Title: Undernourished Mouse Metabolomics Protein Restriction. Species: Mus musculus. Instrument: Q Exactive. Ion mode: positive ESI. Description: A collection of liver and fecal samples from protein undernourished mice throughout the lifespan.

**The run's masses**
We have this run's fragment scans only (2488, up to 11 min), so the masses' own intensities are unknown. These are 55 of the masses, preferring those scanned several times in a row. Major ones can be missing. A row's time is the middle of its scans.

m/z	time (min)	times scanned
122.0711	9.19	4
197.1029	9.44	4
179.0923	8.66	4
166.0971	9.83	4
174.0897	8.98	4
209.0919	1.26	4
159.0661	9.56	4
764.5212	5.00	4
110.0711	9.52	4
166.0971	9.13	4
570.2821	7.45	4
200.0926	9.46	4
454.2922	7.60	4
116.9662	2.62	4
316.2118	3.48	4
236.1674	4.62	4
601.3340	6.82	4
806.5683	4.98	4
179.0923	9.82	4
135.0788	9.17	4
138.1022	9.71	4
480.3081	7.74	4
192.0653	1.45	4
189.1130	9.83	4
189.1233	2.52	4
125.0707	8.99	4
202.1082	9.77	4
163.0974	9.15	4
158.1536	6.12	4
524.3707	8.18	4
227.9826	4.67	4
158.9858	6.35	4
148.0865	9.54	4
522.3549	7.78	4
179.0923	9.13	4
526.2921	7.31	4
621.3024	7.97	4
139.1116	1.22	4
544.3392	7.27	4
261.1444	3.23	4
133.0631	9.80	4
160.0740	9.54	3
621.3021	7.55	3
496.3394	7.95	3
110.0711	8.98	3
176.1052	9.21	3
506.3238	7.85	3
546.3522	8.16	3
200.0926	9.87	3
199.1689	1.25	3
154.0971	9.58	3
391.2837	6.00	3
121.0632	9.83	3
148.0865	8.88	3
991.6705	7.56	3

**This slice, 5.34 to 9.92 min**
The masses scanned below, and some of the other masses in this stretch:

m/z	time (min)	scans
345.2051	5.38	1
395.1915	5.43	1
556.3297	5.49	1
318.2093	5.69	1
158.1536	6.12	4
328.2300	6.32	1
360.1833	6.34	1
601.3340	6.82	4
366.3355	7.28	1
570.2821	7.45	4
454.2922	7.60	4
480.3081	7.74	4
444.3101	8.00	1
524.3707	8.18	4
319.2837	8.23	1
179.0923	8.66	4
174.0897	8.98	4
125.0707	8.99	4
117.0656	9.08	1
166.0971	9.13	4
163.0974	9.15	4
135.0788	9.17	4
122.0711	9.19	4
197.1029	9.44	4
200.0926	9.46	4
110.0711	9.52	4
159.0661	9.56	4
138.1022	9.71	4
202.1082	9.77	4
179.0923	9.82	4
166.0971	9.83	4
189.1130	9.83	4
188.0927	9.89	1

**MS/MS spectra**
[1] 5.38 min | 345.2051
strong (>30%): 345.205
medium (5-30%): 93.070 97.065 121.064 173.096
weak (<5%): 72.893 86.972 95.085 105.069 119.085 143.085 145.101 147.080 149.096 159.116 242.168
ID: The ion is C21H29O4+. Estimated probability 1.00. Class: Steroids and steroid derivatives.
Peak formulas, by exact mass:
  345.205 C21H29O4+ (precursor)
  173.096 C12H13O+
  159.116 C12H15+
  149.096 C10H13O+
  147.080 C10H11O+
  145.101 C11H13+
  143.085 C11H11+
  121.064 C8H9O+
  119.085 C9H11+
  105.069 C8H9+
  97.065 C6H9O+
  95.085 C7H11+
  93.070 C7H9+

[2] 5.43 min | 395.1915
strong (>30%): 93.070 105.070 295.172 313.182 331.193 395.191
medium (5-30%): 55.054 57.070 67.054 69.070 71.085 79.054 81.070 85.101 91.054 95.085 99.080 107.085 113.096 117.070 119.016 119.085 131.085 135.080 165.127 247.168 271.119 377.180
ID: Formula only (level 4): C24H24F2N2O, [M+H]+.
Peak formulas, by exact mass:
  395.191 C24H25F2N2O+ (precursor)
  377.180 C24H23F2N2+ (H2O lost)
  331.193 C23H25NO+•
  295.172 C20H22FN+•
  165.127 C11H17O+
  135.080 C9H11O+
  131.085 C10H11+
  117.070 C9H9+
  113.096 C7H13O+
  107.085 C8H11+
  105.070 C8H9+
  99.080 C6H11O+
  95.085 C7H11+
  93.070 C7H9+
  91.054 C7H7+
  85.101 C6H13+
  81.070 C6H9+
  79.054 C6H7+
  71.085 C5H11+
  69.070 C5H9+
  67.054 C5H7+
  57.070 C4H9+
  55.054 C4H7+

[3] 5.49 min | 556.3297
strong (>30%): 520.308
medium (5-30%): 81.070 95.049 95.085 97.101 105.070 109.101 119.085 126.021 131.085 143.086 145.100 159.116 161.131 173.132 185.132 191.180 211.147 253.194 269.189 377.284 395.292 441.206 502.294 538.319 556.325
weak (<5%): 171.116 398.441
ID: The ion is C29H50NO7S+. Estimated probability 0.99. Class: Steroids and steroid derivatives.
Peak formulas, by exact mass:
  556.325 C29H50NO7S+ (precursor)
  538.319 C29H48NO6S+ (H2O lost)
  520.308 C29H46NO5S+ (2 H2O lost)
  395.292 C27H39O2+
  377.284 C27H37O+
  269.189 C19H25O+
  253.194 C19H25+
  211.147 C16H19+
  185.132 C14H17+
  173.132 C13H17+
  171.116 C13H15+
  161.131 C12H17+
  159.116 C12H15+
  145.100 C11H13+
  143.086 C11H11+
  131.085 C10H11+
  126.021 C2H8NO3S+
  119.085 C9H11+
  109.101 C8H13+
  105.070 C8H9+
  97.101 C7H13+
  95.085 C7H11+
  95.049 C6H7O+
  81.070 C6H9+

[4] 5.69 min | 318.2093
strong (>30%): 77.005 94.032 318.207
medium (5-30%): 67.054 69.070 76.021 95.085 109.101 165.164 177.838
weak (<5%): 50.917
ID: The ion is C16H32NO3S+. Estimated probability 0.91.
Peak formulas, by exact mass:
  318.207 C16H32NO3S+ (precursor)
  165.164 C12H21+
  109.101 C8H13+
  95.085 C7H11+
  94.032 C2H8NOS+
  77.005 C2H5OS+
  76.021 C2H6NS+
  69.070 C5H9+
  67.054 C5H7+

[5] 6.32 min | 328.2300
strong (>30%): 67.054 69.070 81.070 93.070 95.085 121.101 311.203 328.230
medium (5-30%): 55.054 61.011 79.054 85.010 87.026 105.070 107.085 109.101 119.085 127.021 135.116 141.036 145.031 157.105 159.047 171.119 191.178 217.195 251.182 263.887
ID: The ion is C18H34NO2S+. Estimated probability 0.94.
Peak formulas, by exact mass:
  328.230 C18H34NO2S+ (precursor)
  311.203 C18H31O2S+ (NH3 lost)
  251.182 C16H27S+ (C2H7NO2 lost)
  191.178 C14H23+
  171.119 C10H19S+
  159.047 C7H11O2S+
  157.105 C9H17S+
  145.031 C6H9O2S+
  141.036 C7H9OS+
  135.116 C10H15+
  127.021 C6H7OS+
  121.101 C9H13+
  119.085 C9H11+
  109.101 C8H13+
  107.085 C8H11+
  105.070 C8H9+
  95.085 C7H11+
  93.070 C7H9+
  87.026 C4H7S+
  85.010 C4H5S+
  81.070 C6H9+
  79.054 C6H7+
  69.070 C5H9+
  67.054 C5H7+
  61.011 C2H5S+
  55.054 C4H7+

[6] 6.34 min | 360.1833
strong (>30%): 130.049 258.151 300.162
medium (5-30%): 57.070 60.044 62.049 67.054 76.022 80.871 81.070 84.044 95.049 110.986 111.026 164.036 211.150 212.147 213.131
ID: C17H30NO5S+; most likely C17H29NO5S as [M+H]+. No structure assigned. Estimated probability 0.92. Class: Carboxylic acids and derivatives.
Chance of each structure for C17H29NO5S [M+H]+:
  CCCCCCCCC1OC(=O)CC1SCC(NC(C)=O)C(=O)O (in silico), p=0.17
  none of these, p=0.83
Peak formulas, by exact mass:
  300.162 C15H26NO3S+ (C2H4O2 lost)
  258.151 C13H24NO2S+
  213.131 C12H21OS+
  212.147 C12H22NS+
  164.036 C5H10NO3S+
  130.049 C5H8NO3+
  111.026 C6H7S+
  95.049 C6H7O+
  84.044 C4H6NO+
  81.070 C6H9+
  76.022 C2H6NS+
  67.054 C5H7+
  60.044 C2H6NO+
  57.070 C4H9+

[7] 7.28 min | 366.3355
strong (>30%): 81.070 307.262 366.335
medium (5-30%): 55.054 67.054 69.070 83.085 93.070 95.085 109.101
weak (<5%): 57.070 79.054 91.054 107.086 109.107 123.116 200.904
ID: The ion is C23H44NO2+. Estimated probability 1.00.
Peak formulas, by exact mass:
  366.335 C23H44NO2+ (precursor)
  307.262 C20H35O2+ (C3H9N lost)
  123.116 C9H15+
  109.101 C8H13+
  107.086 C8H11+
  95.085 C7H11+
  93.070 C7H9+
  91.054 C7H7+
  83.085 C6H11+
  81.070 C6H9+
  79.054 C6H7+
  69.070 C5H9+
  67.054 C5H7+
  57.070 C4H9+
  55.054 C4H7+

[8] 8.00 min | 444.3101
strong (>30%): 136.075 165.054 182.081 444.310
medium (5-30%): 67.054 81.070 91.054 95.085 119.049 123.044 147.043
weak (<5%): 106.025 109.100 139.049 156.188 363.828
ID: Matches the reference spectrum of FA 18:2 amide of tyrosine: C27H41NO4, ion [M+H]+. Belongs to N-acyl amide.
Peak formulas, by exact mass:
  444.310 C27H42NO4+ (precursor)
  182.081 C9H12NO3+
  165.054 C9H9O3+
  147.043 C9H7O2+
  136.075 C8H10NO+
  123.044 C7H7O2+
  119.049 C8H7O+
  109.100 C8H13+
  95.085 C7H11+
  91.054 C7H7+
  81.070 C6H9+

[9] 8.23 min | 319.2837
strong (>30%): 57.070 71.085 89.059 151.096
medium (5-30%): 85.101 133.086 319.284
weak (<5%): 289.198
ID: C18H38O4, seen as [M+H]+. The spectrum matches Triethylene Glycol Monododecyl Ether, C(CO)OCCOCCOCCCCCCCCCCCC (MSI level 2). Chain, branch and double-bond positions are not determined.
Peak formulas, by exact mass:
  319.284 C18H39O4+ (precursor)
  151.096 C6H15O4+
  85.101 C6H13+
  71.085 C5H11+
  57.070 C4H9+

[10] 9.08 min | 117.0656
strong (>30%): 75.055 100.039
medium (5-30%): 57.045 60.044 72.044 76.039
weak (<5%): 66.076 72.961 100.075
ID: C4H9N2O2+; most likely C4H8N2O2 as [M+H]+. No structure assigned. Estimated probability 0.89. Class: Carboxylic acids and derivatives.
Chance of each structure for C4H8N2O2 [M+H]+:
  N-acetyl-2-aminoacetamide, CC(=O)NC(=O)CN, p=0.14
  none of these, p=0.86
Peak formulas, by exact mass:
  100.039 C4H6NO2+ (NH3 lost)
  76.039 C2H6NO2+ (C2H3N lost)
  75.055 C2H7N2O+ (C2H2O lost)
  72.044 C3H6NO+ (CH3NO lost)
  60.044 C2H6NO+ (C2H3NO lost)
  57.045 C2H5N2+ (C2H4O2 lost)

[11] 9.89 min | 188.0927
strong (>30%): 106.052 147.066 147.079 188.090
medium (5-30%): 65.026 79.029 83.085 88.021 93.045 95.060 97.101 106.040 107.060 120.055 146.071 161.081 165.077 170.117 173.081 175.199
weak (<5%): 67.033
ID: The ion is C9H10N5+. Estimated probability 0.98.
Peak formulas, by exact mass:
  188.090 C9H10N5+ (precursor)
  161.081 C8H9N4+ (HCN lost)
  147.079 C8H9N3+•
  147.066 C7H7N4+ (C2H3N lost)
  146.071 C8H8N3+ (CH2N2 lost)
  120.055 C6H6N3+ (C3H4N2 lost)
  107.060 C6H7N2+ (C3H3N3 lost)
  106.052 C6H6N2+•
  106.040 C5H4N3+ (C4H6N2 lost)
  95.060 C5H7N2+ (C4H3N3 lost)
  93.045 C5H5N2+ (C4H5N3 lost)
  79.029 C4H3N2+
  65.026 C4H3N+•

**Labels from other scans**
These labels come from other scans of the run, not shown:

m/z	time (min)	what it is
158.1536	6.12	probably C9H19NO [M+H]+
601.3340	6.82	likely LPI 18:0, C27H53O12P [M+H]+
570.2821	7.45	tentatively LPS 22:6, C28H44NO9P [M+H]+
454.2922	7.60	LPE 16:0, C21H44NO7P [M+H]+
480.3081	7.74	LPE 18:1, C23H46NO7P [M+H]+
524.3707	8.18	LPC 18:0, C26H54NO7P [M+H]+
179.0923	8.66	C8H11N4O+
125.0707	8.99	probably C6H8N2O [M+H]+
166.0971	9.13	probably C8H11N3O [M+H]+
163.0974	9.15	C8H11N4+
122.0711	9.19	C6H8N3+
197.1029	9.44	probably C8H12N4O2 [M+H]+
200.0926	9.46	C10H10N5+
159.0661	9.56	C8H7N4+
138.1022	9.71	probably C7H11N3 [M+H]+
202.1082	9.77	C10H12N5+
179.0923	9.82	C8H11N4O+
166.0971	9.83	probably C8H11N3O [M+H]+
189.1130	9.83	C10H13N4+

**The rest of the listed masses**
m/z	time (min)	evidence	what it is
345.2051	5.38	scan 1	C21H29O4+
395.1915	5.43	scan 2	probably C24H24F2N2O [M+H]+
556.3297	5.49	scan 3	C29H50NO7S+
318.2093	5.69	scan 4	C16H32NO3S+
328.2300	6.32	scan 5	C18H34NO2S+
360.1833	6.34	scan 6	probably C17H29NO5S [M+H]+
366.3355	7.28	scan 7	C23H44NO2+
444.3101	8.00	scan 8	putatively FA 18:2 amide of tyrosine, C27H41NO4 [M+H]+
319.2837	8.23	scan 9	putatively Triethylene Glycol Monododecyl Ether or an isomer, C18H38O4 [M+H]+, usually a lab contaminant
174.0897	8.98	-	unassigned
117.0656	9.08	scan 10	probably C4H8N2O2 [M+H]+
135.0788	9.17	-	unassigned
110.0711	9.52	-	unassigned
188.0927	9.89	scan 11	C9H10N5+